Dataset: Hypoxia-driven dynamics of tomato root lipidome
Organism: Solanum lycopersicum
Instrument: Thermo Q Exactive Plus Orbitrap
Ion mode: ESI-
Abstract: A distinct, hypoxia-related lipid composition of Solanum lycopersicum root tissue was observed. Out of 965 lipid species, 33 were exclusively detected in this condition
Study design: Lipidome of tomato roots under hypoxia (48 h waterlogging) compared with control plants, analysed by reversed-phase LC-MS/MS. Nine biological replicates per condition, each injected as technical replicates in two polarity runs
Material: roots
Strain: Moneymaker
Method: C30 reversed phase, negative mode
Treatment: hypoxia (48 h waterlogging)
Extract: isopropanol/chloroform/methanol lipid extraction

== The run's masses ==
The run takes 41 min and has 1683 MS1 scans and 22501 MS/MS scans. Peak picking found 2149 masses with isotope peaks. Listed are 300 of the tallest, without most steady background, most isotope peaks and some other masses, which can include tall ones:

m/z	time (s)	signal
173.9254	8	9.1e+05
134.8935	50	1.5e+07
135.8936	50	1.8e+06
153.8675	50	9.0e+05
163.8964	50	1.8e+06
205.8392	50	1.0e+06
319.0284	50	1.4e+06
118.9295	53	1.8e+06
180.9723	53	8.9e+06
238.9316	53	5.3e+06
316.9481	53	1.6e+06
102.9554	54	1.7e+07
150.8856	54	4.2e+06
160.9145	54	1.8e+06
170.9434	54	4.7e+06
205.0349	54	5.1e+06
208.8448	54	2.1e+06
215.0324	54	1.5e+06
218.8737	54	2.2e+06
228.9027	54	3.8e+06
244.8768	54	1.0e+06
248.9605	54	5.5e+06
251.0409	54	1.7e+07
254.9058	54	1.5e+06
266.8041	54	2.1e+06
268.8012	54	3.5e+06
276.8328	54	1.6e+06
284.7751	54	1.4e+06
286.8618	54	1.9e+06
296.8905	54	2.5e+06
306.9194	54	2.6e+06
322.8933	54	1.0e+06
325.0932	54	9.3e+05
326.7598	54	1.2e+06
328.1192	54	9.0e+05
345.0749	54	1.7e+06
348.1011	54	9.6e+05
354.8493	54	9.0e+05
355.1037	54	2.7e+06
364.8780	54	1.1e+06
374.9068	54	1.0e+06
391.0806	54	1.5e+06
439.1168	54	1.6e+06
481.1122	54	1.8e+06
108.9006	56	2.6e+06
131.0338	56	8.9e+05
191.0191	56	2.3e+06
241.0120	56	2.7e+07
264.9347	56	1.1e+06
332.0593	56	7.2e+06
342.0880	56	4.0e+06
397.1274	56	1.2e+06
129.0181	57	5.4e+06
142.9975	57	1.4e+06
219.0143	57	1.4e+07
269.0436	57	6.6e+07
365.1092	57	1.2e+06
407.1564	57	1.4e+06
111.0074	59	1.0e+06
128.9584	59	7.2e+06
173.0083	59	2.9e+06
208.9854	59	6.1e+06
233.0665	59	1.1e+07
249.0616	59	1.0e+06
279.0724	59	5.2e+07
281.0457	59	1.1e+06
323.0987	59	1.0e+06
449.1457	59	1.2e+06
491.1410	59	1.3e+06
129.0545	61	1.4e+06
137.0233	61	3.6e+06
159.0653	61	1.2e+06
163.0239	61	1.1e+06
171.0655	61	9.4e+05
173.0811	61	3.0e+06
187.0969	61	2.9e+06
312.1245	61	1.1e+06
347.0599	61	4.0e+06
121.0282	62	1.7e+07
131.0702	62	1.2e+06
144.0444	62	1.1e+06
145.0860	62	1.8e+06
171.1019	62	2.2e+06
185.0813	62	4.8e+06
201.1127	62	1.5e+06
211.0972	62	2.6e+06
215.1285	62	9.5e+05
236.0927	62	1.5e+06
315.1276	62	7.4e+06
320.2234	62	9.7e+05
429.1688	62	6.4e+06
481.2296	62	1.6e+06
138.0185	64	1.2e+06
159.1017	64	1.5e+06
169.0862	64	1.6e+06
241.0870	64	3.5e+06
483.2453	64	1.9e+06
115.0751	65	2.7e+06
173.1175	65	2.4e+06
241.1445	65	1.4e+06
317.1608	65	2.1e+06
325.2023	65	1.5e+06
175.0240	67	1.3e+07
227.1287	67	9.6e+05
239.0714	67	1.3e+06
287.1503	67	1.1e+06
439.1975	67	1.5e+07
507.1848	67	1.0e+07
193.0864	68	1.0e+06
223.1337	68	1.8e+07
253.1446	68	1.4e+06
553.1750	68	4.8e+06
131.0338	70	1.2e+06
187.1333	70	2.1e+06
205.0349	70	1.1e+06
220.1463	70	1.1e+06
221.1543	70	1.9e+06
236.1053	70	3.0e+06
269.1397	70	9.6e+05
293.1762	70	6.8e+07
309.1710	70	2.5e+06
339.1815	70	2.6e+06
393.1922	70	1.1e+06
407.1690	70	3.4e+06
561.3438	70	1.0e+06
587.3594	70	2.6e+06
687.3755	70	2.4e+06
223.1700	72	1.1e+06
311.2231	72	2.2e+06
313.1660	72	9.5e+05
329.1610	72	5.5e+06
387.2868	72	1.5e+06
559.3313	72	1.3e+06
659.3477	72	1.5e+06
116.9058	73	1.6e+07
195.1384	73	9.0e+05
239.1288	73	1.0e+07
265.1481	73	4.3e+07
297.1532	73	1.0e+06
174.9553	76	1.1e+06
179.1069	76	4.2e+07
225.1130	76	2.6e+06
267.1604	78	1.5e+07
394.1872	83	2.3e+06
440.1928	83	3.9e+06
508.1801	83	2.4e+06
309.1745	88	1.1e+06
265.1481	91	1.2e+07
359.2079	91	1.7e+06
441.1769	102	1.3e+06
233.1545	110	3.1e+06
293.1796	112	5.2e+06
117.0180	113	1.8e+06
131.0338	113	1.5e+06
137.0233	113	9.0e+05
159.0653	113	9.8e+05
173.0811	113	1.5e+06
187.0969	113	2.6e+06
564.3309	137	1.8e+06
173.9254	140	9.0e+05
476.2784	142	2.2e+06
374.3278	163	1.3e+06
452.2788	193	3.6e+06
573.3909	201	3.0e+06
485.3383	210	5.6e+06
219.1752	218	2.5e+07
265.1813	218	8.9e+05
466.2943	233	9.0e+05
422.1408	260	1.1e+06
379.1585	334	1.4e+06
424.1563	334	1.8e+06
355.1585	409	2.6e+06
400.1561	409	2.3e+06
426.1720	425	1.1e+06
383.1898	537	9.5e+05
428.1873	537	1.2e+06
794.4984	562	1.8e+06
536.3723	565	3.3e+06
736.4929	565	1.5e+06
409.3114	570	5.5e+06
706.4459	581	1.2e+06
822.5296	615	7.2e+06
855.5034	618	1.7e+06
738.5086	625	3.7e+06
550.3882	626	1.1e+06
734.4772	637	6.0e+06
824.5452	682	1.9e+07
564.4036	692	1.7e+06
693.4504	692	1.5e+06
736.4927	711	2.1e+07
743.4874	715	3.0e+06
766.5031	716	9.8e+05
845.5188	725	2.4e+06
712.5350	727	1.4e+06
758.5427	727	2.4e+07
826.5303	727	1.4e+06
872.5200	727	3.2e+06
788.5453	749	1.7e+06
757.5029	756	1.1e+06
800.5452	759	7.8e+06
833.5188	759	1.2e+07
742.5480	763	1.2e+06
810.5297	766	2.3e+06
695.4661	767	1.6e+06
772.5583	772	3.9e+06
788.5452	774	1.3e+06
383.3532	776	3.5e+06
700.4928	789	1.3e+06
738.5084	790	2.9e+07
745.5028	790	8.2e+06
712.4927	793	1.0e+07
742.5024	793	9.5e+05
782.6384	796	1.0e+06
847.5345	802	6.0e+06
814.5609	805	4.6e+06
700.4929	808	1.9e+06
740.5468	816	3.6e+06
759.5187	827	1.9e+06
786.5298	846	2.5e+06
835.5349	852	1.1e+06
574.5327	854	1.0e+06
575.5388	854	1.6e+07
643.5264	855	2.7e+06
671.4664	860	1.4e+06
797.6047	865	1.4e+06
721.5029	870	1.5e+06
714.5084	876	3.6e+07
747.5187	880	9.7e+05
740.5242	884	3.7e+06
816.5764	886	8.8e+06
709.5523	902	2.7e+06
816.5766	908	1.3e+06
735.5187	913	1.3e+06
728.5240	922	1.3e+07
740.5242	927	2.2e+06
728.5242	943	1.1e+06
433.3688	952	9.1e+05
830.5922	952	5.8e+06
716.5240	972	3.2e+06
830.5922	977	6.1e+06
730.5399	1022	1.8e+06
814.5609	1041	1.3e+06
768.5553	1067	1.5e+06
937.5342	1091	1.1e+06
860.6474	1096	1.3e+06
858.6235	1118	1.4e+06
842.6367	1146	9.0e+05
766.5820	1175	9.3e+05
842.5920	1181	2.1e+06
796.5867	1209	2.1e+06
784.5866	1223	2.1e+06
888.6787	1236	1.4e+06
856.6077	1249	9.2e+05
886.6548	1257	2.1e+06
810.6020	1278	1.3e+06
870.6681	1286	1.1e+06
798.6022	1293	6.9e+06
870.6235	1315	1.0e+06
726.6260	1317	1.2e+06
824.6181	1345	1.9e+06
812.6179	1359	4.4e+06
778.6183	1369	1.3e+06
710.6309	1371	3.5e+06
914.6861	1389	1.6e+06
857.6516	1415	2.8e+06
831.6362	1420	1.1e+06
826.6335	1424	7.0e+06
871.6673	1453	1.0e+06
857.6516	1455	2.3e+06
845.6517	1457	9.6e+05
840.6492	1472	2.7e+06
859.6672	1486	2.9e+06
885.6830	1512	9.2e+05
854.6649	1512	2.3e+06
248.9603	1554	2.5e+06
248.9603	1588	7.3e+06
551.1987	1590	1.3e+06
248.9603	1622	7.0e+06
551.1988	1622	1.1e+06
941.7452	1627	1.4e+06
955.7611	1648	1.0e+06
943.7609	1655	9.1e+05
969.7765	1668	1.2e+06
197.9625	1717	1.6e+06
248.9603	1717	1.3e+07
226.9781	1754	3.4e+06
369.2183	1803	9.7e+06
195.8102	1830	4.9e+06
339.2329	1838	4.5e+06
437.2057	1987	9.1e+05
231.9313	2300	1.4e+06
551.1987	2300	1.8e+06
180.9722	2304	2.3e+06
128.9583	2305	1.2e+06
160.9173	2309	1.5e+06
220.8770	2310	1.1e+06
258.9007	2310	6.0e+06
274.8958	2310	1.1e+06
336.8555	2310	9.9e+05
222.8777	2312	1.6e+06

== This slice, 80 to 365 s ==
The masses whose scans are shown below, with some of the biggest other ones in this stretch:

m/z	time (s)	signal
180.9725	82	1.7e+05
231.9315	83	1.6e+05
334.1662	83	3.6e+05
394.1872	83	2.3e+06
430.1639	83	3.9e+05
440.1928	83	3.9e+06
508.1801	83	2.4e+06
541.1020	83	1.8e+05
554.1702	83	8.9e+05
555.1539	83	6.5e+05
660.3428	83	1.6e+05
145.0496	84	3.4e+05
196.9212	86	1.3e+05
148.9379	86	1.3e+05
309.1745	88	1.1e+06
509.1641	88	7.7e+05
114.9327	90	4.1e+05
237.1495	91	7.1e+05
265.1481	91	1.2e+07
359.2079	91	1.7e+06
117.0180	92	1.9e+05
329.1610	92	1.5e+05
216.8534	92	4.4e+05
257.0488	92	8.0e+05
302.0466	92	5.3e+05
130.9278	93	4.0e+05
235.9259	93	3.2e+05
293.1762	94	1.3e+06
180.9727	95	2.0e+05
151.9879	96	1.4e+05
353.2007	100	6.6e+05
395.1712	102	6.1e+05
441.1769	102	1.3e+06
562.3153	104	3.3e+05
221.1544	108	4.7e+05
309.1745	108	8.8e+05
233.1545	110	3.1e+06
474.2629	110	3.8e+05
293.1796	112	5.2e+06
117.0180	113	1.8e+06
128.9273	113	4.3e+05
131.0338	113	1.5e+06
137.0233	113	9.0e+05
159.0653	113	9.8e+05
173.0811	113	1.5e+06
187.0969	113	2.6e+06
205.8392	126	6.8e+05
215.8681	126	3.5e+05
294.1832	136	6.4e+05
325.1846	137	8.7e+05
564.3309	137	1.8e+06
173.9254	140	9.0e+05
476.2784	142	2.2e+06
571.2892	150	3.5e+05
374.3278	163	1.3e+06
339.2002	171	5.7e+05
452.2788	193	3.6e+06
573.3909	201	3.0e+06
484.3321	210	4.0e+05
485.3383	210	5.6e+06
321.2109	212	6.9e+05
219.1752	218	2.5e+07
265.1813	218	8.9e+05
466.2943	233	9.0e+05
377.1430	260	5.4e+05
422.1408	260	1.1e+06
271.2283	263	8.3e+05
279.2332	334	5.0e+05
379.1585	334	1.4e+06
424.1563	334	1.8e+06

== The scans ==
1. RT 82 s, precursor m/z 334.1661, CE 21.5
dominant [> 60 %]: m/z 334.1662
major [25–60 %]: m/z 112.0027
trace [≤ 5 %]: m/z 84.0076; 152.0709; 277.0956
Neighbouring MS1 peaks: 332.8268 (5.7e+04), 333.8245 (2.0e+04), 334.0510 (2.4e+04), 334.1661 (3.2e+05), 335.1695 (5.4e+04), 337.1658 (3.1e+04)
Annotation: Best ion formula, uncertain: C18H24NO5-.

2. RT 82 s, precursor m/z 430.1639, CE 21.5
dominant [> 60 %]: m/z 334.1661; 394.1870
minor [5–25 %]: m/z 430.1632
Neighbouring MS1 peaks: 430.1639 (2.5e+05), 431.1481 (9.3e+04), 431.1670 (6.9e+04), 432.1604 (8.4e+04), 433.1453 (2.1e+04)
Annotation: Best ion formula, uncertain: C20H29ClNO7-. Another ion of the same compound would help confirm this. Confidence 0.74.
Fragment ions: 334.1661 = C18H24NO5- (C2H5ClO2 lost) | 394.1870 = C20H28NO7- (HCl lost) | 430.1632 = C20H29ClNO7- (precursor)

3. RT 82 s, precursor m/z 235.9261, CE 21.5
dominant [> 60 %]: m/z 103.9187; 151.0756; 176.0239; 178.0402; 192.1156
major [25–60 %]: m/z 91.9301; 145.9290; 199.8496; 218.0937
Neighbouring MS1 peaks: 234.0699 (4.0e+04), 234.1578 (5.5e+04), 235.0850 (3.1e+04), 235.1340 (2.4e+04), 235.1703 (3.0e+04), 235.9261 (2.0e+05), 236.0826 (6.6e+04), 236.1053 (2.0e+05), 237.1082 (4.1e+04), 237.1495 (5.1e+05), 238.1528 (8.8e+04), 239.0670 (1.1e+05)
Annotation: Likely inorganic or metal-containing ion. A better scan would help confirm this. Confidence 0.78. The spectrum may be mixed.

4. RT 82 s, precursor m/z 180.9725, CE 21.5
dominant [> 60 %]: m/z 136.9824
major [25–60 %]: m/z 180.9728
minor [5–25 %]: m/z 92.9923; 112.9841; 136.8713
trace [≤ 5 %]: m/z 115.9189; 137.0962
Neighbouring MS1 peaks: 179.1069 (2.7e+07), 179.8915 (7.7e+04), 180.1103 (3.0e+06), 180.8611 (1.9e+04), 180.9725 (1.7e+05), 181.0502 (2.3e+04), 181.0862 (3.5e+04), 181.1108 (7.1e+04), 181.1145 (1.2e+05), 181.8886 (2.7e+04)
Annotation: Likely inorganic or metal-containing ion. Confidence 0.80. The spectrum may be mixed.

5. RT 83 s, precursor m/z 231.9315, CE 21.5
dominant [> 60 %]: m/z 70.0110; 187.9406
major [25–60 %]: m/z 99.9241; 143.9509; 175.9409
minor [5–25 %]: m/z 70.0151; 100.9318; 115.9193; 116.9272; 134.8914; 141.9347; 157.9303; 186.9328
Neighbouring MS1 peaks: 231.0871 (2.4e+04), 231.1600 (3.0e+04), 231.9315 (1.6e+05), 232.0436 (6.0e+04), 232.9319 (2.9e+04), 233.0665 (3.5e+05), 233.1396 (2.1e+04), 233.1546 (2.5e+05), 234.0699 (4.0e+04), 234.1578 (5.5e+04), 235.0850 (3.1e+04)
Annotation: Likely inorganic or metal-containing ion. Confidence 0.80.

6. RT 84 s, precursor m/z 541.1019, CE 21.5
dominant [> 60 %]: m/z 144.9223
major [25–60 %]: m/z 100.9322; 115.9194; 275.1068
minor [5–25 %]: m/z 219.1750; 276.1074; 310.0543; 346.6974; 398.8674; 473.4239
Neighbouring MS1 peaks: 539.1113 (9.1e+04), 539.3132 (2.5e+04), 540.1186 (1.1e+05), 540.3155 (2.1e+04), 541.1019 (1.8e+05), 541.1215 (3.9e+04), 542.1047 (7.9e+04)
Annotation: Likely inorganic or metal-containing ion. Confidence 0.80.

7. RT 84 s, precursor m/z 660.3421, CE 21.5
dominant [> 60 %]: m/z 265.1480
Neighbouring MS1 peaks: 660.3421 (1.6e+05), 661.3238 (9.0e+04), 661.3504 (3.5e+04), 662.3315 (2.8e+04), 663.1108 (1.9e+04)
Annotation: Candidate ion formulas, none certain: C32H54NO11S- 0.28. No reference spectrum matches.

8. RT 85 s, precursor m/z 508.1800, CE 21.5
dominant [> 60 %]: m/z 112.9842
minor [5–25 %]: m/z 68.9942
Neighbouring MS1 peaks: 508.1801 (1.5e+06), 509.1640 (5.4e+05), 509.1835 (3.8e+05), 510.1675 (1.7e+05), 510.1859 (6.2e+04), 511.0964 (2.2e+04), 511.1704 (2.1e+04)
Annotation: Comes out with scan 2, and together they fit one molecule, C20H29NO7, as [M+Cl]- there and [M+CF3COO]- here. Without that clue: Best ion formula, uncertain: C22H31NNaO11-. Another ion of the same compound would help confirm this.

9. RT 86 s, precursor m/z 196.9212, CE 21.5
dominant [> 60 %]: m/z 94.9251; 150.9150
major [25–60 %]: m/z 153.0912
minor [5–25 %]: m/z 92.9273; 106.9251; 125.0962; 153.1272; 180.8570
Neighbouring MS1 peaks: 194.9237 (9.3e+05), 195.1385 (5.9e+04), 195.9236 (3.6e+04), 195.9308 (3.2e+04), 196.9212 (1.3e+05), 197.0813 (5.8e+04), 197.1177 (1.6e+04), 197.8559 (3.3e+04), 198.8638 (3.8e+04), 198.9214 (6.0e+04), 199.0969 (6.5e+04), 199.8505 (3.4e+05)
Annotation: Likely inorganic or metal-containing ion. Confidence 0.80.

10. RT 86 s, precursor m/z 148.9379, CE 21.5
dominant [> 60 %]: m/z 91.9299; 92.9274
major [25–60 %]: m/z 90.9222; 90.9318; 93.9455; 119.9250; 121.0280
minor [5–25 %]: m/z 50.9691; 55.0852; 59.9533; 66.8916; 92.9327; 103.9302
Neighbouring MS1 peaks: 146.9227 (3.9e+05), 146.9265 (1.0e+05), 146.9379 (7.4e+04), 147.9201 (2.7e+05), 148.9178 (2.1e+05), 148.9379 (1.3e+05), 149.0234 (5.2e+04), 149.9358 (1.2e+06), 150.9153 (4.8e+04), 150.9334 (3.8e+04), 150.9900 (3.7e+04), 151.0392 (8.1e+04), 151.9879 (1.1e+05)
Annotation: Likely inorganic or metal-containing ion. Confidence 0.80. The spectrum may be mixed.

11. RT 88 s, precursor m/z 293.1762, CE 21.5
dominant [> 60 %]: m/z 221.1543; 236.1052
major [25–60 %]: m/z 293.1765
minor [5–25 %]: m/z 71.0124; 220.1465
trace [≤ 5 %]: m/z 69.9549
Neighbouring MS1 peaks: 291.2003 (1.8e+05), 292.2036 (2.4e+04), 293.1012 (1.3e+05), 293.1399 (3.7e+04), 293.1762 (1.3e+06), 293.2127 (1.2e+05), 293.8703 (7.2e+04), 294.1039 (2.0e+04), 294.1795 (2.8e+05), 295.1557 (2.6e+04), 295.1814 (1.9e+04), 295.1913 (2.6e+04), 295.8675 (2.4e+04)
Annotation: The ion is C17H25O4-. Confidence 1.00.
Fragment ions: 221.1543 = C14H21O2- (C3H4O2 lost) | 236.1052 = C13H16O4-• | 293.1765 = C17H25O4- (precursor)

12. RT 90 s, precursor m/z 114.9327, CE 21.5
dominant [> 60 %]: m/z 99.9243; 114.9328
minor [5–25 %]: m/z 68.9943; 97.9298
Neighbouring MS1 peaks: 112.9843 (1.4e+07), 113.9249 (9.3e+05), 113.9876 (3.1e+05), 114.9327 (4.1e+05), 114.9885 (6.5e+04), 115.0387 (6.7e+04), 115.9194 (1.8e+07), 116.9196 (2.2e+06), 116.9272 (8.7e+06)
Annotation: Likely inorganic or metal-containing ion. A better scan would help confirm this. Confidence 0.78.

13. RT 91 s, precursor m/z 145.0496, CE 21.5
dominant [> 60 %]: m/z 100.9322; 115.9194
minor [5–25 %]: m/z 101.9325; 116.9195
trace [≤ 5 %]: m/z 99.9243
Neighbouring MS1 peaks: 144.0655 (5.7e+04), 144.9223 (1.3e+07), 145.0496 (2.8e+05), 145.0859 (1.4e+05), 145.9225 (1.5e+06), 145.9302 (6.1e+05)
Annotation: Likely inorganic or metal-containing ion. Confidence 0.80. The spectrum may be mixed.

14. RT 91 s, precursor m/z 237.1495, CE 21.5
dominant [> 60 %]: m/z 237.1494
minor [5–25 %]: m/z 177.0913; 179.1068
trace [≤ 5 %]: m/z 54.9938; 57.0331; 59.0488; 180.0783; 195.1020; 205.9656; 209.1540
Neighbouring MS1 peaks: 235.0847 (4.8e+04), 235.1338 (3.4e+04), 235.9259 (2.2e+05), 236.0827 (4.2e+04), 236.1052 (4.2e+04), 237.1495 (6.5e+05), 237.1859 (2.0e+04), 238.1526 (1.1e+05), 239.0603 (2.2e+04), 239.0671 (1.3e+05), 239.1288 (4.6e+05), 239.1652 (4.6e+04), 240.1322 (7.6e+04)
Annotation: Likely formula C14H22O3 ([M-H]-, ion C14H21O3-). Confidence 0.87.
Fragment ions: 177.0913 = C11H13O2- (C3H8O lost) | 179.1068 = C11H15O2- (C3H6O lost) | 180.0783 = C10H12O3-• | 195.1020 = C11H15O3- (C3H6 lost) | 209.1540 = C13H21O2- (CO lost) | 237.1494 = C14H21O3- (precursor)

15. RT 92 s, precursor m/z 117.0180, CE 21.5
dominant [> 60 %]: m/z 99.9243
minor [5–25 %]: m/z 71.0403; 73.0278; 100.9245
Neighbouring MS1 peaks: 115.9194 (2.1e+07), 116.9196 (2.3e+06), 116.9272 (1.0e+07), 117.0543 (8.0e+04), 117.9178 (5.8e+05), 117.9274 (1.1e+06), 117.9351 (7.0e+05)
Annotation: Likely inorganic or metal-containing ion. Confidence 0.80. The spectrum may be mixed.

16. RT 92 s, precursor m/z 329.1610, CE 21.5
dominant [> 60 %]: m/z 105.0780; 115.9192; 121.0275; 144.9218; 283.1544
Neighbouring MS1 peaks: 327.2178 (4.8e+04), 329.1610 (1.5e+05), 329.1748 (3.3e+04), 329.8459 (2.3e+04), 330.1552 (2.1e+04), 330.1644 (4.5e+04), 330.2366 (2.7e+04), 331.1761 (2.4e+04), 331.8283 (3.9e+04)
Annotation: Best ion formula, uncertain: C16H25O7-.

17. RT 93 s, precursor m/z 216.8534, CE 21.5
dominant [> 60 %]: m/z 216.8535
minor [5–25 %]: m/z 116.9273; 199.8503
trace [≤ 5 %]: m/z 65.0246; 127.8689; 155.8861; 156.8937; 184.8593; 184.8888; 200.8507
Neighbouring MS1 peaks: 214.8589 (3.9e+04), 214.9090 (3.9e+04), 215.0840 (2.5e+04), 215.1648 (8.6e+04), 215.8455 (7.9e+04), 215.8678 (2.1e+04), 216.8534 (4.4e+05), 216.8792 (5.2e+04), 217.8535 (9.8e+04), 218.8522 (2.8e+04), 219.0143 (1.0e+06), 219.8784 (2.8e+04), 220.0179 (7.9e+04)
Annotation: Likely inorganic or metal-containing ion. Confidence 0.80.

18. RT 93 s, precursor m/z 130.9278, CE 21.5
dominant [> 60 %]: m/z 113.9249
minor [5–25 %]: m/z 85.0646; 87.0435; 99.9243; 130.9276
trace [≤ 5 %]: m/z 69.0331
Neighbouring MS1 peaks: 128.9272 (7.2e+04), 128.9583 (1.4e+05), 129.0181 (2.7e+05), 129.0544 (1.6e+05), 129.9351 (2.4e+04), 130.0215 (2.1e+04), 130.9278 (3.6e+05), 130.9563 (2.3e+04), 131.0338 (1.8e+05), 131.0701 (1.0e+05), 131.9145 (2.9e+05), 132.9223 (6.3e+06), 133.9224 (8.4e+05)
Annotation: Likely inorganic or metal-containing ion. Confidence 0.80.

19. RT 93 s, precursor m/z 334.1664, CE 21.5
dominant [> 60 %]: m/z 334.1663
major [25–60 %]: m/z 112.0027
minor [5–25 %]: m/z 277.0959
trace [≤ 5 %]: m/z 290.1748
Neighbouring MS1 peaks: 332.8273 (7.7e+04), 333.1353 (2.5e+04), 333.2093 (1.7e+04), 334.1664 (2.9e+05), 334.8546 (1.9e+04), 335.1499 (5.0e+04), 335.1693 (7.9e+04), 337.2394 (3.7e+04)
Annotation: Elutes with scan 2, which has this ion among its fragments, so it may be a piece formed before the scan. From this scan alone: Best ion formula, uncertain: C18H24NO5-.

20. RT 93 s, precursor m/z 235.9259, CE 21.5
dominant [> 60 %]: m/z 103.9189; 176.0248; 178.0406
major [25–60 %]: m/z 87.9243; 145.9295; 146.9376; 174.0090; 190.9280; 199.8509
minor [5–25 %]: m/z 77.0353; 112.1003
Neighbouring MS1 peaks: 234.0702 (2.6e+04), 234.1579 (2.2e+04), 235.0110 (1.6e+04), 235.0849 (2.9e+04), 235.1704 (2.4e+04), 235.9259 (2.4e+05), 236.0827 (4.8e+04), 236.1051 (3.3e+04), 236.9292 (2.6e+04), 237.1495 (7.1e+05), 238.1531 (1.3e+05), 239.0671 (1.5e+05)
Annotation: Likely inorganic or metal-containing ion. Confidence 0.80.

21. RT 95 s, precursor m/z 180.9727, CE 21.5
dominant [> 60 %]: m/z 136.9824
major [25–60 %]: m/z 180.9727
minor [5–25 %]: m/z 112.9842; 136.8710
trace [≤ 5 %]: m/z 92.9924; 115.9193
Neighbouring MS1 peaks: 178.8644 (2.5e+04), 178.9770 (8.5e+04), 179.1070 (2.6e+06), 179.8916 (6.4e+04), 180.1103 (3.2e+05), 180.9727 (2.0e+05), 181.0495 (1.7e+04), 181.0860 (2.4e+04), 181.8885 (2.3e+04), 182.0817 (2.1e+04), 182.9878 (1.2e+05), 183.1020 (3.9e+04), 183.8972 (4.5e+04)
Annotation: Likely inorganic or metal-containing ion. Confidence 0.80.

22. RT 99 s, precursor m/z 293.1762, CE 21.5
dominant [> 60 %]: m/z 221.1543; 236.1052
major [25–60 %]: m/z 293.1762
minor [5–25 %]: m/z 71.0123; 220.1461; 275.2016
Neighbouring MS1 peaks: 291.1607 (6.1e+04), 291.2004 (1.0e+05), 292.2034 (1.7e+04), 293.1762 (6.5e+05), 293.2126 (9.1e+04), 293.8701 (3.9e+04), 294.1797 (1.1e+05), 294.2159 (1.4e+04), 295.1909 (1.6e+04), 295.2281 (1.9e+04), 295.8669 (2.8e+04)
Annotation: Likely formula C17H26O4 ([M-H]-, ion C17H25O4-). Confidence 0.98.
Chance of each structure for C17H26O4 [M-H]-: CC(C)(C)C1=CC(O)(CCC(=O)O)C=C(C(C)(C)C)C1=O (0.37) | CCOC(=O)C1=CC(O)(C(C)(C)C)C(=O)C(C(C)(C)C)=C1 (0.04) | (3,5-ditert-butyl-4-hydroxyphenyl) 3-hydroxypropanoate, CC(C)(C)c1cc(OC(=O)CCO)cc(C(C)(C)C)c1O (0.04) | something else (0.55)
Fragment ions: 221.1543 = C14H21O2- (C3H4O2 lost) | 236.1052 = C13H16O4-• | 293.1762 = C17H25O4- (precursor)

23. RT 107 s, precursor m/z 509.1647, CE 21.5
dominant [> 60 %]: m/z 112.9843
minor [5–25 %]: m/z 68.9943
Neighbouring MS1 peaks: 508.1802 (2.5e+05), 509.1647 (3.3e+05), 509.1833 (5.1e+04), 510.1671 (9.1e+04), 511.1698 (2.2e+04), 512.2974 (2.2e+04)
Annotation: Best ion formula, uncertain: C22H30NaO12-. Another ion of the same compound would help confirm this.

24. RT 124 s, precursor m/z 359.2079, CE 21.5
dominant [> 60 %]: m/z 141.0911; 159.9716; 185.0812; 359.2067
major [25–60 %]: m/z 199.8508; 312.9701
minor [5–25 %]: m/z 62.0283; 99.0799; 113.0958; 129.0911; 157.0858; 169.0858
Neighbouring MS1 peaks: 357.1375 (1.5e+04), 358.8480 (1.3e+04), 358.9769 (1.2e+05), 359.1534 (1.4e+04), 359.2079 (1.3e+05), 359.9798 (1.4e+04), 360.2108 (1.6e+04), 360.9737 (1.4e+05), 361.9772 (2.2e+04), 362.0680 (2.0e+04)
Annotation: Best ion formula, uncertain: C18H31O7-. The spectrum may be mixed.

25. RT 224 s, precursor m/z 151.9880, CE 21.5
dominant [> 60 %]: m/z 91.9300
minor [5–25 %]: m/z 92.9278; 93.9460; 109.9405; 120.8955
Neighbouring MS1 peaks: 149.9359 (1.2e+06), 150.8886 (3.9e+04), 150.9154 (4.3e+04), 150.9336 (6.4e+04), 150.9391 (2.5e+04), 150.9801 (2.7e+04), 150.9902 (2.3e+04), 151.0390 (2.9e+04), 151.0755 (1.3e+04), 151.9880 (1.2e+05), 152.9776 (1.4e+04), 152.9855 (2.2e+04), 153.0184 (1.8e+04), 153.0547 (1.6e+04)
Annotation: Likely inorganic or metal-containing ion. Confidence 0.80.

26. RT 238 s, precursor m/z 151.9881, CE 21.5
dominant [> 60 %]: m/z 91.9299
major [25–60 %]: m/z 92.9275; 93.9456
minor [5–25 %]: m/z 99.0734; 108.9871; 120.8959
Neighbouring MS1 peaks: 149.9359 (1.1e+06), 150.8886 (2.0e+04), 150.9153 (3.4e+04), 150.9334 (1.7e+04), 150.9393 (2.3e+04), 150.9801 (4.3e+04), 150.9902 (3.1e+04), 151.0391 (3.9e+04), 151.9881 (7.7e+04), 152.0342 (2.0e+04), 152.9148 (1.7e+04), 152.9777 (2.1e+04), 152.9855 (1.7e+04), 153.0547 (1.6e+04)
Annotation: Likely inorganic or metal-containing ion. Confidence 0.80.

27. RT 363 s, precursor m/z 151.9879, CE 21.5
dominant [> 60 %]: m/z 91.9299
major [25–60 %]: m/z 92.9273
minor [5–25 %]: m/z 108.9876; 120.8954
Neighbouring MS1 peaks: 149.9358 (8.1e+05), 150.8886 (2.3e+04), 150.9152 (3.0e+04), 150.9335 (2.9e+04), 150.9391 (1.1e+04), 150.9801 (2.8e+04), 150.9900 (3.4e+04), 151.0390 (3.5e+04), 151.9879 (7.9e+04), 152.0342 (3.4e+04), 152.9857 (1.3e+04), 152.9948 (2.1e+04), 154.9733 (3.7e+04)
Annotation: Likely inorganic or metal-containing ion. Confidence 0.80.

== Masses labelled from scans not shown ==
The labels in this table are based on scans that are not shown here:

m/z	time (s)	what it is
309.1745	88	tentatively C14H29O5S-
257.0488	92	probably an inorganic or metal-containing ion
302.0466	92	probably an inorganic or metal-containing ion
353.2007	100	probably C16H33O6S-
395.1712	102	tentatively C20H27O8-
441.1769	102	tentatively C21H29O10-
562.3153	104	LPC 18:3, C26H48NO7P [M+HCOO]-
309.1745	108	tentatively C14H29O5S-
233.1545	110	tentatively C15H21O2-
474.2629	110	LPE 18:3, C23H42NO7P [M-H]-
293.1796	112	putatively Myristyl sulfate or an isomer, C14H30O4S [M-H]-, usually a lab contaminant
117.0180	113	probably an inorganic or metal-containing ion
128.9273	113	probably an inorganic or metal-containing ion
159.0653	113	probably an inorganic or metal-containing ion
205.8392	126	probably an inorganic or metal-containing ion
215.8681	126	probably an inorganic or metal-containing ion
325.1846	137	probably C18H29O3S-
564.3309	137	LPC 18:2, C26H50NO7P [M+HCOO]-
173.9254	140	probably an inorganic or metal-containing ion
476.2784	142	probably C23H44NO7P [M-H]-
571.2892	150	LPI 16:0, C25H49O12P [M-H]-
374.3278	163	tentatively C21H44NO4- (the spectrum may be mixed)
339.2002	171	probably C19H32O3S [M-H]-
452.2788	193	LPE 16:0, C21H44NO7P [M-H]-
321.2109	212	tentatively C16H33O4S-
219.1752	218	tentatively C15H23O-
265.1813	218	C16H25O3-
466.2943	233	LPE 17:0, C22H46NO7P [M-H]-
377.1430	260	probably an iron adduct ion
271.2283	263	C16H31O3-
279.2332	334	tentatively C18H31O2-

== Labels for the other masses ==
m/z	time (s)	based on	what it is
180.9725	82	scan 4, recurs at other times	probably an inorganic or metal-containing ion (perhaps background, or a peak's tail)
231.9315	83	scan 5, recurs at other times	probably an inorganic or metal-containing ion (perhaps background, or a peak's tail)
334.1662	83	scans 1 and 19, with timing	C18H24NO5-, probably an in-source fragment of the molecule that gives 430.1639 (tentatively C20H29NO7)
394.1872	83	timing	probably [M-H]- of the molecule that gives 430.1639 (tentatively C20H29NO7)
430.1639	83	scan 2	tentatively C20H29ClNO7-, which with 394.1872, 440.1928 and 334.1662 fits [M+Cl]- of C20H29NO7
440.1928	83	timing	probably [M+HCOO]- of the molecule that gives 430.1639 (tentatively C20H29NO7)
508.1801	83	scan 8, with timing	tentatively C22H31NNaO11-, though it may just be [M+CF3COO]- of the molecule that gives 430.1639 (tentatively C20H29NO7)
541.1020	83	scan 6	probably an inorganic or metal-containing ion
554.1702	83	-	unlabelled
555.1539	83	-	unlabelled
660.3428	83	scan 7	unlabelled
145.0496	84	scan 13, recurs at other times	probably an inorganic or metal-containing ion (perhaps background, or a peak's tail)
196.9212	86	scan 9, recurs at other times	probably an inorganic or metal-containing ion (perhaps background, or a peak's tail)
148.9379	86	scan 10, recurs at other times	probably an inorganic or metal-containing ion (perhaps background, or a peak's tail)
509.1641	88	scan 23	tentatively C22H30NaO12-
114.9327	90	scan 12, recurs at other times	probably an inorganic or metal-containing ion (perhaps background, or a peak's tail)
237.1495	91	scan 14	probably C14H22O3 [M-H]-
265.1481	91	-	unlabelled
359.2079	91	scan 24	tentatively C18H31O7- (the spectrum may be mixed)
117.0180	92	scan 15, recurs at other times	probably an inorganic or metal-containing ion (perhaps background, or a peak's tail)
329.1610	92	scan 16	tentatively C16H25O7-
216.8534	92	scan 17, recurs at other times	probably an inorganic or metal-containing ion (perhaps background, or a peak's tail)
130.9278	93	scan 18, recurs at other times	probably an inorganic or metal-containing ion (perhaps background, or a peak's tail)
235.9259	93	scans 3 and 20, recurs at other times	probably an inorganic or metal-containing ion (perhaps background, or a peak's tail)
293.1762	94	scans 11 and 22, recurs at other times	probably C17H26O4 [M-H]- (perhaps background, or a peak's tail)
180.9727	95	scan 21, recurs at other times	probably an inorganic or metal-containing ion (perhaps background, or a peak's tail)
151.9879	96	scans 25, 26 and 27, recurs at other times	probably an inorganic or metal-containing ion (perhaps background, or a peak's tail)
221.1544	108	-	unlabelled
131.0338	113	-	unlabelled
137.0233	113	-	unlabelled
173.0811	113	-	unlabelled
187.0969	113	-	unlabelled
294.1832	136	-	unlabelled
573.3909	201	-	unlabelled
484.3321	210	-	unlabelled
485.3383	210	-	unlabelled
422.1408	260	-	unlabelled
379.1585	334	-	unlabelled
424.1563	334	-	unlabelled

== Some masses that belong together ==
- At 83 s, 4 masses probably come from one molecule, C20H29NO7: 430.1639 [M+Cl]-, 394.1872 [M-H]-, 440.1928 [M+HCOO]- and 334.1662 fragment.